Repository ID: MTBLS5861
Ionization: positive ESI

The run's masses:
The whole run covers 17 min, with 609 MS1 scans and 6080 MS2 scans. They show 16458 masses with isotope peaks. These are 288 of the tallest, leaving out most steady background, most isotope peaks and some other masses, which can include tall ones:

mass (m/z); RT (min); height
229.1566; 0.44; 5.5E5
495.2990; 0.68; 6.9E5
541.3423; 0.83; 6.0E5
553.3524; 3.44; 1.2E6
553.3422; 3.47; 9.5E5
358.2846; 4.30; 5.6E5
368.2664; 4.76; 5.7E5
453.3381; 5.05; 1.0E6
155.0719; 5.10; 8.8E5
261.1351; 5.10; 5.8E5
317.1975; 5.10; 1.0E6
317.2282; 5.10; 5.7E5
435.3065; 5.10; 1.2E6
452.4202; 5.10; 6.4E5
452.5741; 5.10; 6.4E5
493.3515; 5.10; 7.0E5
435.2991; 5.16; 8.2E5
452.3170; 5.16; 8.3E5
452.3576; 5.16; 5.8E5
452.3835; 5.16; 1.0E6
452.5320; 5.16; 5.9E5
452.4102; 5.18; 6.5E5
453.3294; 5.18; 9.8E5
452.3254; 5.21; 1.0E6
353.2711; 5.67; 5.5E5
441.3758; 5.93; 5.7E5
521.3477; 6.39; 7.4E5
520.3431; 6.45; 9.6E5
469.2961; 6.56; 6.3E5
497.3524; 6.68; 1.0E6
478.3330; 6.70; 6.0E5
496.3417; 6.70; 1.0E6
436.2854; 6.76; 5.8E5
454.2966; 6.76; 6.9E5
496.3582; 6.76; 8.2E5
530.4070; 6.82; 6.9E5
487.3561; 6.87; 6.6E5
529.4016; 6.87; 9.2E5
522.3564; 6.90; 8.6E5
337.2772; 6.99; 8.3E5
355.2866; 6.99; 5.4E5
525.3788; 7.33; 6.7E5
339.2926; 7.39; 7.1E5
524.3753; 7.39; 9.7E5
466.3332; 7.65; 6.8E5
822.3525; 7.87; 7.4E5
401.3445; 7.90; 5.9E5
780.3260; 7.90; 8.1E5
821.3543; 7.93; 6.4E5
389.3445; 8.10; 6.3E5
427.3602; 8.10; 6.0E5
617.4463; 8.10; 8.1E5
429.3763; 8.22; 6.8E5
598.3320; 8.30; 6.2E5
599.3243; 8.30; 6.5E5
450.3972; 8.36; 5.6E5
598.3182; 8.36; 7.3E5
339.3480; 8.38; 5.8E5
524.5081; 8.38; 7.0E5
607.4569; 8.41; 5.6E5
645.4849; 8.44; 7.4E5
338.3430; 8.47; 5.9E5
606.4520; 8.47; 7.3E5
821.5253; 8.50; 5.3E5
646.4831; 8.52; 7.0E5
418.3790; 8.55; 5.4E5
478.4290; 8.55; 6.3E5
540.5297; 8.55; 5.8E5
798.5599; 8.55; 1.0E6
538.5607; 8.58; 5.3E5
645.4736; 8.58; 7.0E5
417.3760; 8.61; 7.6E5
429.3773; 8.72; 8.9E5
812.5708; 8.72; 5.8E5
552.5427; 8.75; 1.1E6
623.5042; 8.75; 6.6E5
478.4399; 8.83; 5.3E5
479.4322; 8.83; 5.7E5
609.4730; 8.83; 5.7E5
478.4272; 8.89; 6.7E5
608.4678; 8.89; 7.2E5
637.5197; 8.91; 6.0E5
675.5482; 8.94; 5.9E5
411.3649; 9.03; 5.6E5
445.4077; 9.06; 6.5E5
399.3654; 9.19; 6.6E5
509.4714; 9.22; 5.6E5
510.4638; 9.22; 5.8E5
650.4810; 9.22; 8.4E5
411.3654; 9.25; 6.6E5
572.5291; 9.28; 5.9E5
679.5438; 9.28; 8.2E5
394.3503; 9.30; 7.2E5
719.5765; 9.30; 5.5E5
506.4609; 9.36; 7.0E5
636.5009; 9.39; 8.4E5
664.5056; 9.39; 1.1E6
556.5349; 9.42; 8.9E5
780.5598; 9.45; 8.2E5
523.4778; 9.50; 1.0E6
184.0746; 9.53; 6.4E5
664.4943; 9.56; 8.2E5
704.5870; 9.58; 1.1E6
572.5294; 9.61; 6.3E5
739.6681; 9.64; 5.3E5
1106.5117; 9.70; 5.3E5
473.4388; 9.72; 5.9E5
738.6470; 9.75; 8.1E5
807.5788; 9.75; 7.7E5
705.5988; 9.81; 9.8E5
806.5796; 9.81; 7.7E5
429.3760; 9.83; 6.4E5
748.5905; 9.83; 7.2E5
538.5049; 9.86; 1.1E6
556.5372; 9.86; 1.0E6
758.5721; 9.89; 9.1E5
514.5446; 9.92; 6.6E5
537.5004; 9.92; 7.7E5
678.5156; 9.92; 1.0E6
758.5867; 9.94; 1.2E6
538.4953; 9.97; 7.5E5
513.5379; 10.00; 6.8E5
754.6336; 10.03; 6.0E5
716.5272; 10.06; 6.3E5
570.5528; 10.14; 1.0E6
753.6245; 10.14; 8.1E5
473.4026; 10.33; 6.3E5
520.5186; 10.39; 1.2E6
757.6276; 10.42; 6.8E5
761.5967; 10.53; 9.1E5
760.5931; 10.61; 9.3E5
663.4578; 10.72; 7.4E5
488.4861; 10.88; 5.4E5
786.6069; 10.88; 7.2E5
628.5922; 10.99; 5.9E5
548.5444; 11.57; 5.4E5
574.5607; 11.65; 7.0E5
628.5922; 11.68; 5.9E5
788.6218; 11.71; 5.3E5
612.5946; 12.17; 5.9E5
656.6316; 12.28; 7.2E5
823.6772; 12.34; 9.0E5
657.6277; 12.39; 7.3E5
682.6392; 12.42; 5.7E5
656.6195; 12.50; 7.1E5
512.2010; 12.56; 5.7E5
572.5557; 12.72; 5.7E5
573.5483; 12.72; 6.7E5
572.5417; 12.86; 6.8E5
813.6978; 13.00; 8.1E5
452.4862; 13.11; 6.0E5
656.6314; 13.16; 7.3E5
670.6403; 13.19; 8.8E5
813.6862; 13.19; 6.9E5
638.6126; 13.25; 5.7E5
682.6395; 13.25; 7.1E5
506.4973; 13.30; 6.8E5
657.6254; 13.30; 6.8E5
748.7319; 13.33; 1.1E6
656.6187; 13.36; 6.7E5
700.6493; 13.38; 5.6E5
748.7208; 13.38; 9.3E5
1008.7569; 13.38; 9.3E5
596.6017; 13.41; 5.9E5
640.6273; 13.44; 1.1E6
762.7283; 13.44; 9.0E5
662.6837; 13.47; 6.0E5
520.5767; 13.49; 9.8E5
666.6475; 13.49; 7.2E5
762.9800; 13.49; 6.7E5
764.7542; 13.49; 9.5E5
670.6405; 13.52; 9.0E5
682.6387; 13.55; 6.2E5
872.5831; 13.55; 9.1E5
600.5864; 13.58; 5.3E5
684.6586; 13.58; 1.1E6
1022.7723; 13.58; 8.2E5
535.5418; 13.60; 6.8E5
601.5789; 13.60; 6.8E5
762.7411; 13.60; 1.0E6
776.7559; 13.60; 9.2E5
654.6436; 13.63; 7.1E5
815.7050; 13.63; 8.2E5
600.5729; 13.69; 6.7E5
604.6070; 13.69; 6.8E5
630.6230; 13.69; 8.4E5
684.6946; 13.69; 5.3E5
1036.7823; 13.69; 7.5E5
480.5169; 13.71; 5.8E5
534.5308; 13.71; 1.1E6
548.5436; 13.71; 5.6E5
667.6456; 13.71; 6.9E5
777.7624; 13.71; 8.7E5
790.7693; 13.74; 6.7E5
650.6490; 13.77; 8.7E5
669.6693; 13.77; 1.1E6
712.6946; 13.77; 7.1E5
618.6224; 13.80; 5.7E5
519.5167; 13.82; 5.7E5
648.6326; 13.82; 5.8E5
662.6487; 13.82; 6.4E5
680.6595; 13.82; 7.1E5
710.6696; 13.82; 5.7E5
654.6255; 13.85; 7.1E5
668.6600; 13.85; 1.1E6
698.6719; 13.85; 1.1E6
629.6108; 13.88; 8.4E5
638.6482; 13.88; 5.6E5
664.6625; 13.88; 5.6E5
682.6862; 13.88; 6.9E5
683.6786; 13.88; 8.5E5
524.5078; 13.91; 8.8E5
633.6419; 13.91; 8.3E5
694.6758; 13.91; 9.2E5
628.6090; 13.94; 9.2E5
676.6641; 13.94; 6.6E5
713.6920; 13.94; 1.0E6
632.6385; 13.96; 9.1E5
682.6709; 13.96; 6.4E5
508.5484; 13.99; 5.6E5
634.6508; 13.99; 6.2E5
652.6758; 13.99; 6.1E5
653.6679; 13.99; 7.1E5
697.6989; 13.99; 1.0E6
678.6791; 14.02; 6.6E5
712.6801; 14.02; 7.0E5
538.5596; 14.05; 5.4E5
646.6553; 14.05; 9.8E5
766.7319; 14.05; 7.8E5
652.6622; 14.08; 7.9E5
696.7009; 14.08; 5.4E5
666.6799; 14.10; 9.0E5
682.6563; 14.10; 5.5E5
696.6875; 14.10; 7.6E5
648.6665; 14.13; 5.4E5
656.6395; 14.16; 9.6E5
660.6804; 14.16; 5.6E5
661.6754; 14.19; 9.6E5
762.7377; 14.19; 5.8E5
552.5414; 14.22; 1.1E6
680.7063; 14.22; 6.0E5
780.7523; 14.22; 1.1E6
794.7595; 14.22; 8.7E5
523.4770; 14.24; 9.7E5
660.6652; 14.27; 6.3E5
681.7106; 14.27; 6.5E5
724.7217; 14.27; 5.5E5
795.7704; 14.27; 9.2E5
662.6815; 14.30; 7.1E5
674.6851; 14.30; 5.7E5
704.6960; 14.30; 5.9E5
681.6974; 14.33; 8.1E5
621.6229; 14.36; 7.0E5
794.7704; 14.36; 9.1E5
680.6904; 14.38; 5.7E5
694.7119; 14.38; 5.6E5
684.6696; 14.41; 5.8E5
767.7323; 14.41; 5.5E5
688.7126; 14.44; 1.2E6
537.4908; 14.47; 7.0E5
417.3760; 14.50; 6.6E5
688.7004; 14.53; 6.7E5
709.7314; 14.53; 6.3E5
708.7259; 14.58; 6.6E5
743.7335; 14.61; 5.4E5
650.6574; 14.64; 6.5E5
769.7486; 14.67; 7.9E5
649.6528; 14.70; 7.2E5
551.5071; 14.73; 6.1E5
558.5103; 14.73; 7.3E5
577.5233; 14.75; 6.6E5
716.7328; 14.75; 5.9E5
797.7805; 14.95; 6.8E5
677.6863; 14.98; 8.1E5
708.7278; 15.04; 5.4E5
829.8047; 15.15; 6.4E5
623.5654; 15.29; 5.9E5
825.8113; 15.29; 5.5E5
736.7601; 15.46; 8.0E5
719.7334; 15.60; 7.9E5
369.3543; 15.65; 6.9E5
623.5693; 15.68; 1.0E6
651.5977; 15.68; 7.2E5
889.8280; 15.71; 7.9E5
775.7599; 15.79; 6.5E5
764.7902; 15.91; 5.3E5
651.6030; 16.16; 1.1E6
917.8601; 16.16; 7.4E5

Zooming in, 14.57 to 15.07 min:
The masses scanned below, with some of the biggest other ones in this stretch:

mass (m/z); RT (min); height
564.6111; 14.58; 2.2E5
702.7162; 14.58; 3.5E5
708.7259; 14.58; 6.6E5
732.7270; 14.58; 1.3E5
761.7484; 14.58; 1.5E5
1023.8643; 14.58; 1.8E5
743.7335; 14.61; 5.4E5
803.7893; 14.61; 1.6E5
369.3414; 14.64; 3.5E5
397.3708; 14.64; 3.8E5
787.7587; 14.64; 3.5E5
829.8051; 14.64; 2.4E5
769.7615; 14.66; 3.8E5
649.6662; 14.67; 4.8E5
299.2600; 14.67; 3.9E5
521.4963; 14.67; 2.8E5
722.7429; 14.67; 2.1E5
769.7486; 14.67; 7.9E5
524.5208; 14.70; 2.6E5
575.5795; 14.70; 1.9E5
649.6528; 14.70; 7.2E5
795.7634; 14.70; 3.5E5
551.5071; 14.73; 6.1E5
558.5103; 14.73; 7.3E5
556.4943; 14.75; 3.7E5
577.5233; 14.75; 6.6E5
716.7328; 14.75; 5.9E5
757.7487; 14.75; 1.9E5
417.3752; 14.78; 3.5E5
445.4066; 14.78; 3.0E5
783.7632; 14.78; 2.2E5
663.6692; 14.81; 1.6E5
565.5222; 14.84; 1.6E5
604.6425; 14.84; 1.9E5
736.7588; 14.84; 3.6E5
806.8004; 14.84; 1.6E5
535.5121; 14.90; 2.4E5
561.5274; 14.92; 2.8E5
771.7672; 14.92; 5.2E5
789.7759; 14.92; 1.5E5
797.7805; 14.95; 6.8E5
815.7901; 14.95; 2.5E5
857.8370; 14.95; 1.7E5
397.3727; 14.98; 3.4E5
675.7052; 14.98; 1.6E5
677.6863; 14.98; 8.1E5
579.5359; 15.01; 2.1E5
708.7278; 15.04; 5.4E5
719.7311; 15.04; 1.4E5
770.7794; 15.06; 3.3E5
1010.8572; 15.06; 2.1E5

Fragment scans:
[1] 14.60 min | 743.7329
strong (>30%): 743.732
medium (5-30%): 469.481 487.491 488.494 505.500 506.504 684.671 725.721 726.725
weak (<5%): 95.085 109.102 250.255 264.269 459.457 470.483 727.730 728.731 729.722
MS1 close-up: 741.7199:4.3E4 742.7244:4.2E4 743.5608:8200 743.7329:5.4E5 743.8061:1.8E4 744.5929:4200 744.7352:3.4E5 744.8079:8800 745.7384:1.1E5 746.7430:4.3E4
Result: Precursor loses H2O to 725.721. By mass alone: 109.102 C8H13+, 95.085 C7H11+.

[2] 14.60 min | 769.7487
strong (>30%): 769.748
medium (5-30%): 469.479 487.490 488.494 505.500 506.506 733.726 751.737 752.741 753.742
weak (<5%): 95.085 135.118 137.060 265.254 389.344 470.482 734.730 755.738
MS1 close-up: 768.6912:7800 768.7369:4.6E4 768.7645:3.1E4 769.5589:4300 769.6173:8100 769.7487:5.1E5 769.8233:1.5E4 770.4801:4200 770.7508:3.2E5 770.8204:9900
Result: Tentative composition C52H97O3+. Another ion of the same compound would help confirm this.
Peak assignments:
- 769.748 precursor
- 752.741 C52H96O2+•
- 751.737 C52H95O2+
- 734.730 C52H94O+•
- 733.726 C52H93O+
- 505.500 C34H65O2+
- 487.490 C34H63O+
- 469.479 C34H61+
- 389.344 C26H45O2+
- 265.254 C18H33O+
- 137.060 C8H9O2+
- 135.118 C10H15+
- 95.085 C7H11+

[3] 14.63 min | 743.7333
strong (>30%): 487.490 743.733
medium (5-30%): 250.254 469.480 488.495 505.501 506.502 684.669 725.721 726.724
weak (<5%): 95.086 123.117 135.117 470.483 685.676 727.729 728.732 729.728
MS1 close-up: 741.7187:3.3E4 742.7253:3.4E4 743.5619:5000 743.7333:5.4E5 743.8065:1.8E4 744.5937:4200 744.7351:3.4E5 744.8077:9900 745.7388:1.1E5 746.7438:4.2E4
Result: Precursor loses H2O to 725.721. By mass alone: 135.117 C10H15+, 123.117 C9H15+, 95.086 C7H11+.

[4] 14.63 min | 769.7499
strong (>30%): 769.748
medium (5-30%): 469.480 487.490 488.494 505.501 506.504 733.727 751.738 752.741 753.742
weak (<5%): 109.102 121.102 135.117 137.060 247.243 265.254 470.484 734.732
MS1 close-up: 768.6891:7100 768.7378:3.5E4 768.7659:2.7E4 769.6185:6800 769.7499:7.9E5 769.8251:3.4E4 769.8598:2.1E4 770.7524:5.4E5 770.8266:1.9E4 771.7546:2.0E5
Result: Tentative composition C52H97O3+. Another ion of the same compound would help confirm this.
Peak assignments:
- 769.748 precursor
- 752.741 C52H96O2+•
- 751.738 C52H95O2+
- 734.732 C52H94O+•
- 733.727 C52H93O+
- 505.501 C34H65O2+
- 487.490 C34H63O+
- 469.480 C34H61+
- 265.254 C18H33O+
- 247.243 C18H31+
- 137.060 C8H9O2+
- 135.117 C10H15+
- 121.102 C9H13+
- 109.102 C8H13+

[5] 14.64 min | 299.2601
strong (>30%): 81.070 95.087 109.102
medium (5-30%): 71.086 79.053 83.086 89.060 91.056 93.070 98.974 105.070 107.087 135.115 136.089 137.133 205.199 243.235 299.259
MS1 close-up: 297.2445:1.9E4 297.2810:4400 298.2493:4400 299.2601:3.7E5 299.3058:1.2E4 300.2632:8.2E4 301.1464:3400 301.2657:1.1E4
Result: The ion is C18H35O3+.
Peak assignments:
- 299.259 precursor
- 137.133 C10H17+
- 109.102 C8H13+
- 107.087 C8H11+
- 105.070 C8H9+
- 95.087 C7H11+
- 93.070 C7H9+
- 83.086 C6H11+
- 81.070 C6H9+
- 71.086 C5H11+

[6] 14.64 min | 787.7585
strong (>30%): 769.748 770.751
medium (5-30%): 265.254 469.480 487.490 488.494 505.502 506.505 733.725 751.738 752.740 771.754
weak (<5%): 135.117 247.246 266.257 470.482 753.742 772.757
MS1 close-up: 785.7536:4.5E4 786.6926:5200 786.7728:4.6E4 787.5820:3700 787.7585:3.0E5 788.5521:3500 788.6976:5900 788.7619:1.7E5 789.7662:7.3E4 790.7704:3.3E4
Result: Tentative composition C52H99O4+.
Peak assignments:
- 770.751 C52H98O3+•
- 769.748 C52H97O3+
- 752.740 C52H96O2+•
- 751.738 C52H95O2+
- 733.725 C52H93O+
- 505.502 C34H65O2+
- 487.490 C34H63O+
- 469.480 C34H61+
- 265.254 C18H33O+

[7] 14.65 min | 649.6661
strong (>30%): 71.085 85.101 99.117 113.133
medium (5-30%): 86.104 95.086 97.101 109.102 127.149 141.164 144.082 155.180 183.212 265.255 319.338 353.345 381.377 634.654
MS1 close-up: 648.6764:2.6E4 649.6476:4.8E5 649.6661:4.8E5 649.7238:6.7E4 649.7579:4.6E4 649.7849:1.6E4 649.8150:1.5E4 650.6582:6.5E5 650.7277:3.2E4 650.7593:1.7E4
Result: Tentative composition C42H85N2O2+. The spectrum may be mixed.
Peak assignments:
- 353.345 C23H45O2+
- 319.338 C23H43+
- 265.255 C18H33O+
- 183.212 C13H27+
- 155.180 C11H23+
- 141.164 C10H21+
- 127.149 C9H19+
- 113.133 C8H17+
- 109.102 C8H13+
- 99.117 C7H15+
- 97.101 C7H13+
- 95.086 C7H11+
- 85.101 C6H13+
- 71.085 C5H11+

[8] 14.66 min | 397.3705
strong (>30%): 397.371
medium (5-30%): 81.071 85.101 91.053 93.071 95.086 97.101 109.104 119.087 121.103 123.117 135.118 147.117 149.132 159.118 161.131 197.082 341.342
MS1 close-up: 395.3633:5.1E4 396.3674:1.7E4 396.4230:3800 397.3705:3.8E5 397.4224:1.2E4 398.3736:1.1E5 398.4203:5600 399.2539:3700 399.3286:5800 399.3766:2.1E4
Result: Tentative composition C25H49O3+.
Peak assignments:
- 397.371 precursor
- 341.342 C22H45O2+
- 159.118 C12H15+
- 149.132 C11H17+
- 147.117 C11H15+
- 135.118 C10H15+
- 123.117 C9H15+
- 97.101 C7H13+
- 95.086 C7H11+
- 93.071 C7H9+
- 85.101 C6H13+
- 81.071 C6H9+

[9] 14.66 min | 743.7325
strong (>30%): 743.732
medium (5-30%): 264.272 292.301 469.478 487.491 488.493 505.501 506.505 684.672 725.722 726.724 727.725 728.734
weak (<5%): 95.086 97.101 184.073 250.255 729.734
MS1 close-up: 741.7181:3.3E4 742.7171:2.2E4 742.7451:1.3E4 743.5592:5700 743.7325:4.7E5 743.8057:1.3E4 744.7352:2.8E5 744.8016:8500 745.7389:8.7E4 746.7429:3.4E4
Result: Precursor loses H2O to 725.722. By mass alone: 97.101 C7H13+, 95.086 C7H11+.

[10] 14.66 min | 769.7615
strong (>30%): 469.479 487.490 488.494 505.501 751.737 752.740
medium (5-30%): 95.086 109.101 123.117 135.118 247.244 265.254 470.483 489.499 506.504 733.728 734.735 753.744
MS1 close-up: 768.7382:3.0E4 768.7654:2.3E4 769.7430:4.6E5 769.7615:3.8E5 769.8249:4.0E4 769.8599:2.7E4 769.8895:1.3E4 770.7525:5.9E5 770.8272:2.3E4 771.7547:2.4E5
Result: By mass alone: 135.118 C10H15+, 123.117 C9H15+, 109.101 C8H13+, 95.086 C7H11+. The spectrum may be mixed.

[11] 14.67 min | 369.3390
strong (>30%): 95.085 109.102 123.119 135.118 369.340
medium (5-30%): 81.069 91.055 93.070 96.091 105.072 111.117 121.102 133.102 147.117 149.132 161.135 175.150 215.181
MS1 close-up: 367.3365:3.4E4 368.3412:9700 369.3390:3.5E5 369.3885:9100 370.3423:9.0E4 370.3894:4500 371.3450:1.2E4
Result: Tentative composition C23H45O3+. The call may need more than this one scan.
Peak assignments:
- 369.340 precursor
- 175.150 C13H19+
- 149.132 C11H17+
- 147.117 C11H15+
- 135.118 C10H15+
- 133.102 C10H13+
- 121.102 C9H13+
- 111.117 C8H15+
- 109.102 C8H13+
- 95.085 C7H11+
- 93.070 C7H9+
- 91.055 C7H7+

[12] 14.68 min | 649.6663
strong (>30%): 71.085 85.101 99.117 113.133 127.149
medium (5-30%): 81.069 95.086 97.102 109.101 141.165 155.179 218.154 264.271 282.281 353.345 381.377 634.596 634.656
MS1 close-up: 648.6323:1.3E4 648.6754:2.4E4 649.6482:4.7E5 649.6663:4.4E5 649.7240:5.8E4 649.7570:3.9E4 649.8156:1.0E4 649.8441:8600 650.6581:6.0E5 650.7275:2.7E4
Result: Tentative composition C42H85N2O2+. The spectrum may be mixed.
Peak assignments:
- 353.345 C23H45O2+
- 282.281 C18H36NO+
- 155.179 C11H23+
- 141.165 C10H21+
- 127.149 C9H19+
- 113.133 C8H17+
- 109.101 C8H13+
- 99.117 C7H15+
- 97.102 C7H13+
- 95.086 C7H11+
- 85.101 C6H13+
- 81.069 C6H9+
- 71.085 C5H11+

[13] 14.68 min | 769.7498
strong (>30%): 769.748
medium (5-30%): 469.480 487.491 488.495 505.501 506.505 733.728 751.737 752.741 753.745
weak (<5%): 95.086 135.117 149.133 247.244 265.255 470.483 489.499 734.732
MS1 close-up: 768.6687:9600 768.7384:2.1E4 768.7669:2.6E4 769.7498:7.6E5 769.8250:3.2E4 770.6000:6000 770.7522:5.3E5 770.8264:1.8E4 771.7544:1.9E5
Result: Tentative composition C52H97O3+. Another ion of the same compound would help confirm this.
Peak assignments:
- 769.748 precursor
- 752.741 C52H96O2+•
- 751.737 C52H95O2+
- 734.732 C52H94O+•
- 733.728 C52H93O+
- 505.501 C34H65O2+
- 487.491 C34H63O+
- 469.480 C34H61+
- 265.255 C18H33O+
- 247.244 C18H31+
- 149.133 C11H17+
- 135.117 C10H15+
- 95.086 C7H11+

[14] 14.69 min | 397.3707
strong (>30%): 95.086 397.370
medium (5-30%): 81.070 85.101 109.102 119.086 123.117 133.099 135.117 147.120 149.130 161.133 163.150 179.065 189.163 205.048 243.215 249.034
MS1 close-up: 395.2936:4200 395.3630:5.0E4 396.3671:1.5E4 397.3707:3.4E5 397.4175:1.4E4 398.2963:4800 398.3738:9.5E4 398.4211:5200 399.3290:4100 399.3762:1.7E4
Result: Candidate ion formulas, none certain: C25H49O3+, score 0.62. If C25H49O3+: peaks explained: 163.150 C12H19+, 161.133 C12H17+, 135.117 C10H15+, 123.117 C9H15+, 119.086 C9H11+, 109.102 C8H13+, 95.086 C7H11+, 85.101 C6H13+, 81.070 C6H9+.

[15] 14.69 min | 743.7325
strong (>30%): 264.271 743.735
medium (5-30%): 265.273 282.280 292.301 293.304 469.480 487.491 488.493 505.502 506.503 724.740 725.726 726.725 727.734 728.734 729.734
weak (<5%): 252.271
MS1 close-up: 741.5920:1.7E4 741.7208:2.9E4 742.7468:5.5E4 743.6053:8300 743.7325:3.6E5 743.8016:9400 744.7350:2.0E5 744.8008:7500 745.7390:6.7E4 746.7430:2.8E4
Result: Unknown.

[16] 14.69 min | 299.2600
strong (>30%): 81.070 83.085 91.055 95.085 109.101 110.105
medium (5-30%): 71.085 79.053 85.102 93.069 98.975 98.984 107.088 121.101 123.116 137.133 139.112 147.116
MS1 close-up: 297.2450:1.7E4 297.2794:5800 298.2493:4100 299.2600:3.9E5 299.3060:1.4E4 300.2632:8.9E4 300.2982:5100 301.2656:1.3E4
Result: A weak lead: MG 15:0, C18H36O4, [M+H-H2O]+.
Peak assignments:
- 147.116 C11H15+
- 139.112 C9H15O+
- 137.133 C10H17+
- 121.101 C9H13+
- 109.101 C8H13+
- 95.085 C7H11+
- 93.069 C7H9+
- 91.055 C7H7+
- 85.102 C6H13+
- 81.070 C6H9+
- 71.085 C5H11+

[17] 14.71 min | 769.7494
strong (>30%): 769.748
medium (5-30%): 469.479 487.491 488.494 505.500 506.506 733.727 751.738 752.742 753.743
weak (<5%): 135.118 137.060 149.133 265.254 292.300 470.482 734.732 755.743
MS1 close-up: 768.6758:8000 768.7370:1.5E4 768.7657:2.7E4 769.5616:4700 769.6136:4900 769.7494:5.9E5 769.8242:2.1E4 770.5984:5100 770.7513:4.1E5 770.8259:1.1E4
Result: Tentative composition C52H97O3+. Another ion of the same compound would help confirm this.
Peak assignments:
- 769.748 precursor
- 752.742 C52H96O2+•
- 751.738 C52H95O2+
- 734.732 C52H94O+•
- 733.727 C52H93O+
- 505.500 C34H65O2+
- 487.491 C34H63O+
- 469.479 C34H61+
- 265.254 C18H33O+
- 149.133 C11H17+
- 137.060 C8H9O2+
- 135.118 C10H15+

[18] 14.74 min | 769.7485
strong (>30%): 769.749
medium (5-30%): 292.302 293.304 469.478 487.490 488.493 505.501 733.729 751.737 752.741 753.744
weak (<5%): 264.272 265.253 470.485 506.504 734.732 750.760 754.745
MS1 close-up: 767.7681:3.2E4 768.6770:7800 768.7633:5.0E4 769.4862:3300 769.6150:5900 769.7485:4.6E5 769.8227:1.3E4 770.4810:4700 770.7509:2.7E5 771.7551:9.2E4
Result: Precursor loses H2O to 751.737, 2 H2O to 733.729.

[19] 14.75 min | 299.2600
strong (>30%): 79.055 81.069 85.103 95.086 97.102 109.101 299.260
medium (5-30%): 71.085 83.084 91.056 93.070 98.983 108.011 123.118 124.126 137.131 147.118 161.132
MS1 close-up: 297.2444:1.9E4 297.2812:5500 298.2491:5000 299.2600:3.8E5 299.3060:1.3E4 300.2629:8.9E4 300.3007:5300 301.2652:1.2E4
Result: The ion is C18H35O3+. This scan alone may not settle the call.
Peak assignments:
- 299.260 precursor
- 161.132 C12H17+
- 147.118 C11H15+
- 109.101 C8H13+
- 97.102 C7H13+
- 95.086 C7H11+
- 93.070 C7H9+
- 81.069 C6H9+
- 79.055 C6H7+
- 71.085 C5H11+

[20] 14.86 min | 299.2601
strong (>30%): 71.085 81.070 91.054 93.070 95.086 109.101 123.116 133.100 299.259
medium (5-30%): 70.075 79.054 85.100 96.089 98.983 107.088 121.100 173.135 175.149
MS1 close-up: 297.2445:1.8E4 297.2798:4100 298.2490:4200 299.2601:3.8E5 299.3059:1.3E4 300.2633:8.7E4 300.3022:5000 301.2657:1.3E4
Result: Tentative composition C18H35O3+.
Peak assignments:
- 299.259 precursor
- 123.116 C9H15+
- 109.101 C8H13+
- 95.086 C7H11+
- 93.070 C7H9+
- 91.054 C7H7+
- 81.070 C6H9+
- 79.054 C6H7+
- 71.085 C5H11+

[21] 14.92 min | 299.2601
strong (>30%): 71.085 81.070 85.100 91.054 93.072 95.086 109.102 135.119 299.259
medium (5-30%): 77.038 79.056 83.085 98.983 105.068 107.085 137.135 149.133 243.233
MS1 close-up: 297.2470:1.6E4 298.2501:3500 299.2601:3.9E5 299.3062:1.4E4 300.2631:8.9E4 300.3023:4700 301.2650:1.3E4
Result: The ion is C18H35O3+.
Peak assignments:
- 299.259 precursor
- 243.233 C15H31O2+
- 149.133 C11H17+
- 109.102 C8H13+
- 107.085 C8H11+
- 95.086 C7H11+
- 91.054 C7H7+
- 83.085 C6H11+
- 81.070 C6H9+
- 77.038 C6H5+
- 71.085 C5H11+

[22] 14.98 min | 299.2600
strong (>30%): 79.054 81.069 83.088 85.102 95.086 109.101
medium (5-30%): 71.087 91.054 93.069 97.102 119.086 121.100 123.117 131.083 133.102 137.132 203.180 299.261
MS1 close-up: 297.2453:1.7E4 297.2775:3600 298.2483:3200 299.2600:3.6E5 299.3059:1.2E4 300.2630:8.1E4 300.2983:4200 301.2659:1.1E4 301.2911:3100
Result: Tentative composition C18H35O3+.
Peak assignments:
- 299.261 precursor
- 203.180 C15H23+
- 133.102 C10H13+
- 123.117 C9H15+
- 119.086 C9H11+
- 109.101 C8H13+
- 97.102 C7H13+
- 95.086 C7H11+
- 91.054 C7H7+
- 85.102 C6H13+
- 81.069 C6H9+
- 79.054 C6H7+

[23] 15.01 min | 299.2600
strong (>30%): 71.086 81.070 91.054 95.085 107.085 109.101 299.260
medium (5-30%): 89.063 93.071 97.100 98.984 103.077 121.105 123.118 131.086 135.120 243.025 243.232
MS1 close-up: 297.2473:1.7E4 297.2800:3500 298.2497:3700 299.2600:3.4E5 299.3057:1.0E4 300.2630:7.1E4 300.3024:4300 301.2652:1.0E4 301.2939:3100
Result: The ion is C18H35O3+.
Peak assignments:
- 299.260 precursor
- 243.232 C15H31O2+
- 131.086 C10H11+
- 123.118 C9H15+
- 109.101 C8H13+
- 107.085 C8H11+
- 103.077 C5H11O2+
- 95.085 C7H11+
- 93.071 C7H9+
- 91.054 C7H7+
- 81.070 C6H9+
- 71.086 C5H11+

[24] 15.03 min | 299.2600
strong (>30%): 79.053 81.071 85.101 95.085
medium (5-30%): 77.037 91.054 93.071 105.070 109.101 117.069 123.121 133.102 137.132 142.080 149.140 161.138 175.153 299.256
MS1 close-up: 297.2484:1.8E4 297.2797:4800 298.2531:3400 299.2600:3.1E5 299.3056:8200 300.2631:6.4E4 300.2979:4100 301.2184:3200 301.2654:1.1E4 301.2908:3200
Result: Tentative composition C18H35O3+. This scan alone may not settle the call.
Peak assignments:
- 299.256 precursor
- 137.132 C10H17+
- 133.102 C10H13+
- 109.101 C8H13+
- 105.070 C8H9+
- 95.085 C7H11+
- 93.071 C7H9+
- 91.054 C7H7+
- 85.101 C6H13+

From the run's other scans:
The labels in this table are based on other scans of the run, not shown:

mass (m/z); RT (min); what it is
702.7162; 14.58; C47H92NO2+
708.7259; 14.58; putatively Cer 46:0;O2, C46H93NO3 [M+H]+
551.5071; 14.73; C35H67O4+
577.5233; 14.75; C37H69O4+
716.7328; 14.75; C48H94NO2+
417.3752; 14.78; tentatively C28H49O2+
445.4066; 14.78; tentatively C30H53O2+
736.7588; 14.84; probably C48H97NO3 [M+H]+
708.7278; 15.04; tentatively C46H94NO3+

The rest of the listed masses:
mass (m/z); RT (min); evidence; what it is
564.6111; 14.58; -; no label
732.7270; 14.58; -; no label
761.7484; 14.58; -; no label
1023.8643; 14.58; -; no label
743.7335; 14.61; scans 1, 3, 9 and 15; no label
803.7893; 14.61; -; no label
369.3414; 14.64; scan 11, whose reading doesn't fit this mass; no label
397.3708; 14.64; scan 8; tentatively C25H49O3+
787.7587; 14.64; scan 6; tentatively C52H99O4+
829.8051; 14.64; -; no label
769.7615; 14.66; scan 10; no label
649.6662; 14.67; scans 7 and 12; tentatively C42H85N2O2+ (the spectrum may be mixed)
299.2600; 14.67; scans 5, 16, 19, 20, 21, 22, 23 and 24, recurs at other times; tentatively MG 15:0, C18H36O4 [M+H-H2O]+ (perhaps background, or a peak's tail)
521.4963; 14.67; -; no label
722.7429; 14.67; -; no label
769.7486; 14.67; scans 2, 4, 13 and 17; tentatively C52H97O3+
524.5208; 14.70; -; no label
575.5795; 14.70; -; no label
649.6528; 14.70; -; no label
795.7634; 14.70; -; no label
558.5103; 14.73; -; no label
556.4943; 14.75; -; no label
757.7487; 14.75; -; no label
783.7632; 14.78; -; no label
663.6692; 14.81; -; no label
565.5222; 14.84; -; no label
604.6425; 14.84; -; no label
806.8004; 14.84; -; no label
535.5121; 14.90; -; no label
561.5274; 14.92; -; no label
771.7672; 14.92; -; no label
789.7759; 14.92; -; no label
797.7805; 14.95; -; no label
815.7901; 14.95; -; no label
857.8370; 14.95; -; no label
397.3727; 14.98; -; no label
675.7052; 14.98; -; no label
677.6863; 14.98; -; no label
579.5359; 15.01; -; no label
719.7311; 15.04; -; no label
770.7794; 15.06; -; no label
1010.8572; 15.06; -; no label